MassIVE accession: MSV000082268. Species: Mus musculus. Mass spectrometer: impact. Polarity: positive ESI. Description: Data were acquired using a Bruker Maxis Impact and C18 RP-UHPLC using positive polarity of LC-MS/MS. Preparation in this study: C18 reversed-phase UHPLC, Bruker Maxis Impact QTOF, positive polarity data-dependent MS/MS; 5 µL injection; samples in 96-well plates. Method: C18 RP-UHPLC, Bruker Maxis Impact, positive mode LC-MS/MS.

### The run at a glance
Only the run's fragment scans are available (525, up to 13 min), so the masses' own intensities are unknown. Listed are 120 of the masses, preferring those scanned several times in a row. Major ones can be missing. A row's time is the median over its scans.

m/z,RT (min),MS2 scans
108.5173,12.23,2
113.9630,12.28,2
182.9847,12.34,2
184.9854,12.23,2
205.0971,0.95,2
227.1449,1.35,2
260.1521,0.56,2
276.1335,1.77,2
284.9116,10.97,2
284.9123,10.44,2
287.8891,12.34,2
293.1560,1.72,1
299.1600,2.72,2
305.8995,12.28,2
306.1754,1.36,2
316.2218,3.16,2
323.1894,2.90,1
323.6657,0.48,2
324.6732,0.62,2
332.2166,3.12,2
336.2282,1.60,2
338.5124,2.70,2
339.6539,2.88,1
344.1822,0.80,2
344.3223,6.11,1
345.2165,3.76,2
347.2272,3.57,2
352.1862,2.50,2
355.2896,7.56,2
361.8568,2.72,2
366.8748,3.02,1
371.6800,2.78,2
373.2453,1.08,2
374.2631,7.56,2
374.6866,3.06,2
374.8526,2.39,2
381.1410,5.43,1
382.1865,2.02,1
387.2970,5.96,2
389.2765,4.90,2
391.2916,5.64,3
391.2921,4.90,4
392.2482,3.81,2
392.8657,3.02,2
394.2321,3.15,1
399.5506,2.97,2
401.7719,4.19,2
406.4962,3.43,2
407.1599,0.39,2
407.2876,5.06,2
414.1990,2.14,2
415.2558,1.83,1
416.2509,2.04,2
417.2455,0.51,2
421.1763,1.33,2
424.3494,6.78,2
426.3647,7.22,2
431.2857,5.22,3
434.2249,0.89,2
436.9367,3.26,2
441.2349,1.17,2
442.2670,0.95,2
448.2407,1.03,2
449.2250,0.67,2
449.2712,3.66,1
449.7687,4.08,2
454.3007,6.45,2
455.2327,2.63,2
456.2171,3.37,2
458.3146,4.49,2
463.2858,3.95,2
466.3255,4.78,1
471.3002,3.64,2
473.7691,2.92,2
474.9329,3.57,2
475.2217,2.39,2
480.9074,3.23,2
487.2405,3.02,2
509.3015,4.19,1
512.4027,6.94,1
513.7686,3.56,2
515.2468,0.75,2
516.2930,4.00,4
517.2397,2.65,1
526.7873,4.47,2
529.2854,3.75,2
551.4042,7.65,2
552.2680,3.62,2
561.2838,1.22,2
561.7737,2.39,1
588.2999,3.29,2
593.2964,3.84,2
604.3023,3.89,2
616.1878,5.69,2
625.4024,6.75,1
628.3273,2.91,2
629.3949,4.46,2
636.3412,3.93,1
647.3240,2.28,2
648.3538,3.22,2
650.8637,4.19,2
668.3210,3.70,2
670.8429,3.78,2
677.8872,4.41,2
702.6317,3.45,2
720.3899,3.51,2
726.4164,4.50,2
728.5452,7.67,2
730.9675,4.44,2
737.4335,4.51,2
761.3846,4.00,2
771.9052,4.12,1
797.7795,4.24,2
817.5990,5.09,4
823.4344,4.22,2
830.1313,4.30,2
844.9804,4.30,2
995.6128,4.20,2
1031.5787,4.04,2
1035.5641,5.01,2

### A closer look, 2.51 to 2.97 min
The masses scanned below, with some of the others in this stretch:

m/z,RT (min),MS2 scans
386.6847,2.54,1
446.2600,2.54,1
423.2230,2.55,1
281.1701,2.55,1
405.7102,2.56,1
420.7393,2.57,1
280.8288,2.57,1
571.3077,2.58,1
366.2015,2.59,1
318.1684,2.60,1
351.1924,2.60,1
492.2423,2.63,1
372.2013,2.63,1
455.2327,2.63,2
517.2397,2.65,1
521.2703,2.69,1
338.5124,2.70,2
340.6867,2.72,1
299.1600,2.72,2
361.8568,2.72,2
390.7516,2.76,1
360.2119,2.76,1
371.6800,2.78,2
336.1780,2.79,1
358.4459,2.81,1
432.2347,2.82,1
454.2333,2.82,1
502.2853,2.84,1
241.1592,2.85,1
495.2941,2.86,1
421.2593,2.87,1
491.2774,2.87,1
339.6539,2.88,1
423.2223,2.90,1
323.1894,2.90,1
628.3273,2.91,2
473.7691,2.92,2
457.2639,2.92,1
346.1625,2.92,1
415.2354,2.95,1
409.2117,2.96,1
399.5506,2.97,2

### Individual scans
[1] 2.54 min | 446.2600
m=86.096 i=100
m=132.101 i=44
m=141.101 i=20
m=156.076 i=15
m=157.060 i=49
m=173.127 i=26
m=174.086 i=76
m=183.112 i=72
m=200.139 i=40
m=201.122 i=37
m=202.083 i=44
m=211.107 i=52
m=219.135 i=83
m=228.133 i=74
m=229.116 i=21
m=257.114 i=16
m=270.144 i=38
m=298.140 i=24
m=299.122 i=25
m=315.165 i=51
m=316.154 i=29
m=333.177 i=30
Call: Likely formula C19H35N5O7 ([M+H]+, ion C19H36N5O7+).
Peak assignments: 315.165: C13H23N4O5+ loss of C6H13NO2; 299.122: C13H19N2O6+ loss of C6H17N3O; 298.140: C13H20N3O5+ loss of C6H16N2O2; 270.144: C12H20N3O4+ loss of C7H16N2O3; 257.114: C11H17N2O5+ loss of C8H19N3O2; 228.133: C10H18N3O3+; 219.135: C9H19N2O4+; 211.107: C10H15N2O3+; 201.122: C9H17N2O3+; 200.139: C9H18N3O2+; 183.112: C9H15N2O2+; 174.086: C6H12N3O3+; 157.060: C6H9N2O3+; 156.076: C6H10N3O2+; 132.101: C6H14NO2+; 86.096: C5H12N+

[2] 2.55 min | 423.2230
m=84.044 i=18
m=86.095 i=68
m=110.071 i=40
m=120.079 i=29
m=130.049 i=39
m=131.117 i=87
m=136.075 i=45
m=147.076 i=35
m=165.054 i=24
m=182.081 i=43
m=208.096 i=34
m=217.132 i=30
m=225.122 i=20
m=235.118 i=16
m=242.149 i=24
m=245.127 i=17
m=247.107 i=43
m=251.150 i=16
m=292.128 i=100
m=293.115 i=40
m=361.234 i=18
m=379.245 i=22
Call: Tentatively Leu-Gln-Tyr, CC(C)CC(N)C(=O)NC(CCC(N)=O)C(=O)NC(Cc1ccc(O)cc1)C(=O)O or a related isomer (C20H30N4O6, [M+H]+). Likely class: Polypeptides.
Candidates for C20H30N4O6 [M+H]+, with the chance of each: Leu-Gln-Tyr, CC(C)CC(N)C(=O)NC(CCC(N)=O)C(=O)NC(Cc1ccc(O)cc1)C(=O)O 0.41; Ile-Gln-Tyr, CCC(C)C(N)C(=O)NC(CCC(N)=O)C(=O)NC(Cc1ccc(O)cc1)C(=O)O 0.16; other 0.43
Peak assignments: 292.128: C14H18N3O4+ loss of C6H13NO2; 247.107: C13H15N2O3+ loss of C7H16N2O3; 245.127: C14H17N2O2+ loss of C6H14N2O4; 242.149: C11H20N3O3+ loss of C9H11NO3; 225.122: C11H17N2O3+ loss of C9H14N2O3; 217.132: C13H17N2O+; 208.096: C11H14NO3+; 182.081: C9H12NO3+; 165.054: C9H9O3+; 147.076: C5H11N2O3+; 136.075: C8H10NO+; 131.117: C6H15N2O+; 130.049: C5H8NO3+; 110.071: C5H8N3+; 86.095: C5H12N+; 84.044: C4H6NO+

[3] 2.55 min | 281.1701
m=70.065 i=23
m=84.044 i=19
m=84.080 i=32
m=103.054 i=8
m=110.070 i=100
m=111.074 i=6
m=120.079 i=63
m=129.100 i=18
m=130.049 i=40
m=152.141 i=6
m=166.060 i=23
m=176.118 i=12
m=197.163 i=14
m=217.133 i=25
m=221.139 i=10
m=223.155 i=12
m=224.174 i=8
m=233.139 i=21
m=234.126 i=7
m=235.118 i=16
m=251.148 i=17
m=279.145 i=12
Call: Small ions: 103.054 C8H7+, 84.080 C5H10N+, 84.044 C4H6NO+, 70.065 C4H8N+. Often a marker: 84.080 (lysine or pipecolate immonium), 84.044 (glutamate or glutamine fragment), 70.065 (proline immonium); isomers are possible.

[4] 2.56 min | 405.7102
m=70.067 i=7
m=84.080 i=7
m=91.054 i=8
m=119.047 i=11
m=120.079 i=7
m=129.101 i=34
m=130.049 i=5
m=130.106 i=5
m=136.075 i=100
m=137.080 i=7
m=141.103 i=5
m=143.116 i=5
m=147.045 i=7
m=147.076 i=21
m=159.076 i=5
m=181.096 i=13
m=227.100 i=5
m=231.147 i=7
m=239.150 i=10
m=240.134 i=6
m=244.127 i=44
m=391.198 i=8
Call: Small ions: 147.076 C5H11N2O3+, 91.054 C7H7+, 84.080 C5H10N+.

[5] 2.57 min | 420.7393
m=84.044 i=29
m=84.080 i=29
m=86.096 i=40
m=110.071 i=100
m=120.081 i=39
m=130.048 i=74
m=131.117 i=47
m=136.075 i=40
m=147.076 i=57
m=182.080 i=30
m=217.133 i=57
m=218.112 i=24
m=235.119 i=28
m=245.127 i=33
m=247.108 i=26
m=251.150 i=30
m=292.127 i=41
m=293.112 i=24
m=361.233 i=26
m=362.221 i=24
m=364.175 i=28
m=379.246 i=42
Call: Small ions: 147.076 C5H11N2O3+, 86.096 C5H12N+, 84.080 C5H10N+. Often a marker: 86.096 (leucine or isoleucine immonium), 84.080 (lysine or pipecolate immonium); isomers are possible.

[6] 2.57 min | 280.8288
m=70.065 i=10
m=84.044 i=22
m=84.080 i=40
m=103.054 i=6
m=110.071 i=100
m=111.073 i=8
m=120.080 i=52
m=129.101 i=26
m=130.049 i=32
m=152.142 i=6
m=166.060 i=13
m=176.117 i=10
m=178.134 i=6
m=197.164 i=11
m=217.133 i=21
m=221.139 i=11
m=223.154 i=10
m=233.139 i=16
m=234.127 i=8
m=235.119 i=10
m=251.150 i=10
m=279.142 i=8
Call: Small ions: 70.065 C4H8N+.

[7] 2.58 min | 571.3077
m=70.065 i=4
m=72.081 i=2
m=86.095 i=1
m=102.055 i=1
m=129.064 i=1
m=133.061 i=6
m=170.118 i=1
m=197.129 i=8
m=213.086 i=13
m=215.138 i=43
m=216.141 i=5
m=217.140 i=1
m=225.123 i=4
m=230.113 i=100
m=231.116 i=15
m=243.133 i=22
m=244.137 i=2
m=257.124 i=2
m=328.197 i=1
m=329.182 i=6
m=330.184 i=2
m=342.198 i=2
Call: Likely formula C25H42N6O9 ([M+H]+, ion C25H43N6O9+). Likely class: Polypeptides.
Candidates for C25H42N6O9 [M+H]+, with the chance of each: CCC(C)C(NC(=O)C(N)CCC(=O)O)C(=O)NC(C(=O)N1CCCC1C(=O)NC(CC(N)=O)C(=O)O)C(C)C 0.49; other 0.51
Peak assignments: 230.113: C9H16N3O4+; 225.123: C11H17N2O3+; 215.138: C10H19N2O3+; 213.086: C9H13N2O4+; 197.129: C10H17N2O2+; 133.061: C4H9N2O3+

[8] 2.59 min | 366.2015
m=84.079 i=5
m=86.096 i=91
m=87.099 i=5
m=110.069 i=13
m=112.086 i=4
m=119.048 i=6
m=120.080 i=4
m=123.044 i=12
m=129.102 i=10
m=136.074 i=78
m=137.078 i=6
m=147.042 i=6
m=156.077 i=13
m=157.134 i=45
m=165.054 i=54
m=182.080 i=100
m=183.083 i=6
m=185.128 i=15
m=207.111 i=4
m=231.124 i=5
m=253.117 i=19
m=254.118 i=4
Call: Likely formula C18H27N3O5 ([M+H]+, ion C18H28N3O5+). Likely class: Polypeptides.
Candidates for C18H27N3O5 [M+H]+, with the chance of each: Ile-Ala-Tyr, CCC(C)C(N)C(=O)NC(C)C(=O)NC(Cc1ccc(O)cc1)C(=O)O 0.07; Leu-Ala-Tyr, CC(C)CC(N)C(=O)NC(C)C(=O)NC(Cc1ccc(O)cc1)C(=O)O 0.06; other 0.87
Peak assignments: 253.117: C12H17N2O4+ loss of C6H11NO; 231.124: C11H19O5+ loss of C7H9N3; 207.111: C11H15N2O2+ loss of C7H13NO3; 185.128: C9H17N2O2+ loss of C9H11NO3; 182.080: C9H12NO3+ loss of C9H16N2O2; 165.054: C9H9O3+; 157.134: C8H17N2O+; 156.077: C6H10N3O2+; 136.074: C8H10NO+; 129.102: C6H13N2O+; 123.044: C7H7O2+; 119.048: C8H7O+; 112.086: C5H10N3+; 86.096: C5H12N+; 84.079: C5H10N+

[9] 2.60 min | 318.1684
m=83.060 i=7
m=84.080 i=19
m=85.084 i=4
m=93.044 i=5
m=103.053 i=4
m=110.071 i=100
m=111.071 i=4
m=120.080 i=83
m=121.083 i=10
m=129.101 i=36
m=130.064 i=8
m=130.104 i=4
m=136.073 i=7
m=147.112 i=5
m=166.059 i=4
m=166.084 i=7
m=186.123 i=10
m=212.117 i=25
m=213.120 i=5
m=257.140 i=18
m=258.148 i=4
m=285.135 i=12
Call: Tentative composition C13H24N3O6+. This spectrum alone may not be enough to confirm it.
Candidates for C13H23N3O6 [M+H]+, with the chance of each: Leu-Asp-Ala, CC(C)CC(N)C(=O)NC(CC(=O)O)C(=O)NC(C)C(=O)O 0.08; Ile-Asp-Ala, CCC(C)C(N)C(=O)NC(CC(=O)O)C(=O)NC(C)C(=O)O 0.05; other 0.87
Peak assignments: 186.123: C8H16N3O2+ loss of C5H8O4; 147.112: C6H15N2O2+ loss of C7H9NO4; 130.064: C9H8N+; 129.101: C6H13N2O+ loss of C7H11NO5; 110.071: C5H8N3+; 103.053: C8H7+; 93.044: C5H5N2+; 84.080: C5H10N+; 83.060: C4H7N2+

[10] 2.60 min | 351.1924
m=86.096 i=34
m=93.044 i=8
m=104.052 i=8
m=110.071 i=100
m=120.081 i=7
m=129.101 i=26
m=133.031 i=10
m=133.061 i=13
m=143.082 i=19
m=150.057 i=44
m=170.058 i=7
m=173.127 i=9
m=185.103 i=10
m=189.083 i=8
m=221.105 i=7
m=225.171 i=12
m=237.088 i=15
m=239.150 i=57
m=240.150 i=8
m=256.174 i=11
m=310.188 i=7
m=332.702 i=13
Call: Small ions: 86.096 C5H12N+. Often a marker: 86.096 (leucine or isoleucine immonium); isomers are possible.

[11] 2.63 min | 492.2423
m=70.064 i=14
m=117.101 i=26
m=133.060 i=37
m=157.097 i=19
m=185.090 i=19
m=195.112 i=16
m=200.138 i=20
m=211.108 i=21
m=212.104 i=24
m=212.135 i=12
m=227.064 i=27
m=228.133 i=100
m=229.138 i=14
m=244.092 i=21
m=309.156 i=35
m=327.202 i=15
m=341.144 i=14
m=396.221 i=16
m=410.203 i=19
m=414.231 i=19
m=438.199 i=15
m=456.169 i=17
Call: Tentative composition C23H34N5O7+. This spectrum alone may not be enough to confirm it.
Candidates for C23H33N5O7 [M+H]+, with the chance of each: CC(C)C(NC(=O)CN)C(=O)N1CC(O)CC1C(=O)NCC(=O)NC(Cc1ccccc1)C(=O)O (in silico) 0.10; other 0.90
Peak assignments: 438.199: C19H28N5O7+ loss of C4H6; 396.221: C18H30N5O5+ loss of C5H4O2; 341.144: C14H21N4O6+ loss of C9H13NO; 327.202: C15H27N4O4+ loss of C8H7NO3; 309.156: C14H21N4O4+ loss of C9H13NO3; 244.092: C9H14N3O5+; 228.133: C10H18N3O3+; 212.135: C5H18N5O4+; 211.108: C10H15N2O3+; 200.138: C9H18N3O2+; 195.112: C10H15N2O2+; 185.090: C6H11N5O2+•; 157.097: C7H13N2O2+; 133.060: C4H9N2O3+; 117.101: C5H13N2O+; 70.064: C4H8N+

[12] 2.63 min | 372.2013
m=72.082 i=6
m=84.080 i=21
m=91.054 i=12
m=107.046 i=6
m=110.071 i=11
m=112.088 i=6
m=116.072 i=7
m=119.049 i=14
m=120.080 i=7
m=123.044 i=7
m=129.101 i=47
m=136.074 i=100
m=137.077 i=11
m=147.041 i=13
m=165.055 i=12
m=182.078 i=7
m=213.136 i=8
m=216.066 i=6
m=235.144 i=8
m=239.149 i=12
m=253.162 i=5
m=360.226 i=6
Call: Small ions: 91.054 C7H7+, 84.080 C5H10N+, 72.082 C4H10N+. Often a marker: 84.080 (lysine or pipecolate immonium); isomers are possible.

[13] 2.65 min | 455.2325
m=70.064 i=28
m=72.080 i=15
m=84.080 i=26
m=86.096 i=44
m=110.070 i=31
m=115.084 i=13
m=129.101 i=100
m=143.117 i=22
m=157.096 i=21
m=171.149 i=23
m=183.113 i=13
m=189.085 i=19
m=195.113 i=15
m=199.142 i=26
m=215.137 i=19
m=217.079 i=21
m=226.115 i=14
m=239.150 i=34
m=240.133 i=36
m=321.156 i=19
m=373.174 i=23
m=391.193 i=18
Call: Small ions: 86.096 C5H12N+, 84.080 C5H10N+, 72.080 C4H10N+, 70.064 C4H8N+. Often a marker: 86.096 (leucine or isoleucine immonium), 84.080 (lysine or pipecolate immonium), 70.064 (proline immonium); isomers are possible.

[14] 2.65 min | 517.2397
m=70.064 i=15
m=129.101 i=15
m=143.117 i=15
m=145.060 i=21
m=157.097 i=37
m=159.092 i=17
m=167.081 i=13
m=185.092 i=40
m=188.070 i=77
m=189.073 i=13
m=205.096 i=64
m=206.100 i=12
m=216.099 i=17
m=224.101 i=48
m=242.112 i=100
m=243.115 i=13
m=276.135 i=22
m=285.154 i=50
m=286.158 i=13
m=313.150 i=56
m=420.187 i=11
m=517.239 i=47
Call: Likely formula C24H32N6O7 ([M+H]+, ion C24H33N6O7+). Likely class: Polypeptides.
Candidates for C24H32N6O7 [M+H]+, with the chance of each: CC(NC(=O)CNC(=O)C(CO)NC(=O)C1CCCN1)C(=O)NC(Cc1c[nH]c2ccccc12)C(=O)O (in silico) 0.23; other 0.77
Peak assignments: 517.239: C24H33N6O7+ precursor; 420.187: C19H26N5O6+ loss of C5H7NO; 313.150: C13H21N4O5+; 285.154: C12H21N4O4+; 276.135: C14H18N3O3+; 242.112: C10H16N3O4+; 205.096: C11H13N2O2+; 188.070: C11H10NO2+; 185.092: C8H13N2O3+; 167.081: C8H11N2O2+; 159.092: C10H11N2+; 157.097: C7H13N2O2+; 145.060: C5H9N2O3+; 143.117: C7H15N2O+; 129.101: C6H13N2O+; 70.064: C4H8N+

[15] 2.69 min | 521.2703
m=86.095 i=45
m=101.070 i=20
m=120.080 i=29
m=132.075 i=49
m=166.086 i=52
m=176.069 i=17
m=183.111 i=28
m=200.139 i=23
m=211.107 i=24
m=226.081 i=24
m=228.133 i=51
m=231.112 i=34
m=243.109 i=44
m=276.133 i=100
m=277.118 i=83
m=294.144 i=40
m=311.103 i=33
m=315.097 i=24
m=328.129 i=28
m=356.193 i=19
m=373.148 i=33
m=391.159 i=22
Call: Small ions: 101.070 C4H9N2O+, 86.095 C5H12N+. Often a marker: 86.095 (leucine or isoleucine immonium); isomers are possible.

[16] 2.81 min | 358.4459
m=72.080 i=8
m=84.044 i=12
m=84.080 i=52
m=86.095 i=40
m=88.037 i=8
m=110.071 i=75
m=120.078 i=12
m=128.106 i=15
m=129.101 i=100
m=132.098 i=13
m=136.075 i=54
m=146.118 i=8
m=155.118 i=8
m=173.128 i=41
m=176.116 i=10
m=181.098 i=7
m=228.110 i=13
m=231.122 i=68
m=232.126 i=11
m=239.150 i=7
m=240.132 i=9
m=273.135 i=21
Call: Small ions: 146.118 C7H16NO2+, 86.095 C5H12N+, 84.080 C5H10N+, 84.044 C4H6NO+, 72.080 C4H10N+. Often a marker: 86.095 (leucine or isoleucine immonium), 84.080 (lysine or pipecolate immonium); isomers are possible.

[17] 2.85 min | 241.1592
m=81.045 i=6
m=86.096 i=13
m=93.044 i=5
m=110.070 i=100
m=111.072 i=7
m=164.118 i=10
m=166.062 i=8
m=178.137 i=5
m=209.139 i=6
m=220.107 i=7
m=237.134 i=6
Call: No confident match or formula.

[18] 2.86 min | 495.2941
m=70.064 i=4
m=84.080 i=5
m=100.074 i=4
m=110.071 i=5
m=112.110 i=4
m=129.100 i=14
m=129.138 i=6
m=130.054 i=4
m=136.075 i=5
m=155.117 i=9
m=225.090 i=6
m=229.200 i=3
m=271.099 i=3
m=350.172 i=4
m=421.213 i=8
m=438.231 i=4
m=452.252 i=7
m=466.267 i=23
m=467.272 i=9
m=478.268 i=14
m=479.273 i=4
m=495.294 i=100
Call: Likely formula C28H38N4O4 ([M+H]+, ion C28H39N4O4+).
Candidates for C28H38N4O4 [M+H]+, with the chance of each: O=C1CC2NCCCNCCCCN(CCCN1)C(=O)CCc1ccc(O)c(c1)Oc1ccc2cc1 (in silico) 0.14; O=C1CC2NCCCNCCCCN(CCCN1)C(=O)C(Cc1ccc(O)cc1)c1cc2ccc1O (in silico) 0.03; other 0.83
Peak assignments: 495.294: C28H39N4O4+ precursor; 478.268: C28H36N3O4+ loss of NH3; 466.267: C27H36N3O4+ loss of CH3N; 452.252: C26H34N3O4+ loss of C2H5N; 421.213: C25H29N2O4+ loss of C3H10N2; 350.172: C22H24NO3+ loss of C6H15N3O; 271.099: C19H13NO+•; 225.090: C15H13O2+; 155.117: C8H15N2O+; 136.075: C8H10NO+; 129.138: C7H17N2+; 110.071: C5H8N3+; 84.080: C5H10N+; 70.064: C4H8N+

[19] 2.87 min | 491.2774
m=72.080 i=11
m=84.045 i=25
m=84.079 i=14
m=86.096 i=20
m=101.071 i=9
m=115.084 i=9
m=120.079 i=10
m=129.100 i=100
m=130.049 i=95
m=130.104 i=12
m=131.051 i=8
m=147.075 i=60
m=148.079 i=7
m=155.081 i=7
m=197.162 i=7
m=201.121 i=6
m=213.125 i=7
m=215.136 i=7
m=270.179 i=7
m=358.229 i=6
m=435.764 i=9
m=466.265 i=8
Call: Small ions: 147.075 C5H11N2O3+, 101.071 C4H9N2O+, 86.096 C5H12N+, 84.079 C5H10N+, 84.045 C4H6NO+, 72.080 C4H10N+. Often a marker: 86.096 (leucine or isoleucine immonium), 84.045 (glutamate or glutamine fragment); isomers are possible.

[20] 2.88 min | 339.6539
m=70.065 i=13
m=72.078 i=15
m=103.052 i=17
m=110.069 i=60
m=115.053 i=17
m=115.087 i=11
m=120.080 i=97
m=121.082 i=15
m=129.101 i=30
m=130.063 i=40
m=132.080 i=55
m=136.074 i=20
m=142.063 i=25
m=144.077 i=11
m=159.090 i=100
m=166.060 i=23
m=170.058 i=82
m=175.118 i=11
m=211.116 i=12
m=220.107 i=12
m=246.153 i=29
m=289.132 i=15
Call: Small ions: 132.080 C9H10N+, 115.087 C5H11N2O+, 70.065 C4H8N+.

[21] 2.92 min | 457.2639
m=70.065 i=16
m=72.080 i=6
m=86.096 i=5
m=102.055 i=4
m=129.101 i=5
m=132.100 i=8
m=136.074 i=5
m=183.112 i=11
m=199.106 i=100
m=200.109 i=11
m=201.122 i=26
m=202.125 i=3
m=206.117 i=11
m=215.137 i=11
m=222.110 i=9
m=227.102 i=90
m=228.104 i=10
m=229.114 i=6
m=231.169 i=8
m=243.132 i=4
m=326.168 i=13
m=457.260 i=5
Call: Likely formula C21H36N4O7 ([M+H]+, ion C21H37N4O7+).
Peak assignments: 457.260: C21H37N4O7+ precursor; 326.168: C15H24N3O5+ loss of C6H13NO2; 231.169: C11H23N2O3+; 229.114: C5H17N4O6+; 227.102: C10H15N2O4+; 215.137: C10H19N2O3+; 206.117: C12H16NO2+; 201.122: C9H17N2O3+; 199.106: C9H15N2O3+; 183.112: C9H15N2O2+; 129.101: C6H13N2O+; 102.055: C4H8NO2+; 86.096: C5H12N+; 72.080: C4H10N+; 70.065: C4H8N+

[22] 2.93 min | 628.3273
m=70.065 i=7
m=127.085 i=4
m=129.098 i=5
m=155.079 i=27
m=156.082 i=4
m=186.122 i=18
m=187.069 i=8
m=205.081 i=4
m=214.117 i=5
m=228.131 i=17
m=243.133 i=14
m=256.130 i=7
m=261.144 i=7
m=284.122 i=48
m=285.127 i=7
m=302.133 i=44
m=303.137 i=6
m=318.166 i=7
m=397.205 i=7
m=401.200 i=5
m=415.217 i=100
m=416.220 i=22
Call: Likely formula C27H45N7O10 ([M+H]+, ion C27H46N7O10+). A better scan would help confirm this.
Peak assignments: 415.217: C18H31N4O7+; 302.133: C12H20N3O6+; 284.122: C12H18N3O5+; 228.131: C5H18N5O5+; 186.122: C8H16N3O2+; 155.079: C5H9N5O+•; 70.065: C4H8N+

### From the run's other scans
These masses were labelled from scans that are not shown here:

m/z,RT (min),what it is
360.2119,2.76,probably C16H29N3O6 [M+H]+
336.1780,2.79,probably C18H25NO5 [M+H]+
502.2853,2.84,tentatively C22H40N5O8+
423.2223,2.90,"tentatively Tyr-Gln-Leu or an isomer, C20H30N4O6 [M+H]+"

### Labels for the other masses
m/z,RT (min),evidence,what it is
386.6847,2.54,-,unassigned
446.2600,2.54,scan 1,probably C19H35N5O7 [M+H]+
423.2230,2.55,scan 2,"tentatively Leu-Gln-Tyr or an isomer, C20H30N4O6 [M+H]+"
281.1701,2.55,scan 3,unassigned
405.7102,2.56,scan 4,unassigned
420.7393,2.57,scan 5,unassigned
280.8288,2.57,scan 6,unassigned
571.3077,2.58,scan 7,probably C25H42N6O9 [M+H]+
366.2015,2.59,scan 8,probably C18H27N3O5 [M+H]+
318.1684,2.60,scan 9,tentatively C13H24N3O6+
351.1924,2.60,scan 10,unassigned
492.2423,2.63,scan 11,tentatively C23H34N5O7+
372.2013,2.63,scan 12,unassigned
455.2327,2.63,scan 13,unassigned
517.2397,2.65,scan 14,probably C24H32N6O7 [M+H]+
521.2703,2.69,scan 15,unassigned
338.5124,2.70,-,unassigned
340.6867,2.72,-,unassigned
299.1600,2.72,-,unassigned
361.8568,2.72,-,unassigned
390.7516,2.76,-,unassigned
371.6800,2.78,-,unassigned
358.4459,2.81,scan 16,unassigned
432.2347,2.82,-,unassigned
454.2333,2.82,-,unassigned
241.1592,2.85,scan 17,unassigned
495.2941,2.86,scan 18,probably C28H38N4O4 [M+H]+
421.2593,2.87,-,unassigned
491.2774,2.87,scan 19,unassigned
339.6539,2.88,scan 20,unassigned
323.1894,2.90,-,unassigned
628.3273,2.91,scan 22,probably C27H45N7O10 [M+H]+
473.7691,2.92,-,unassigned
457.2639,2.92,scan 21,probably C21H36N4O7 [M+H]+
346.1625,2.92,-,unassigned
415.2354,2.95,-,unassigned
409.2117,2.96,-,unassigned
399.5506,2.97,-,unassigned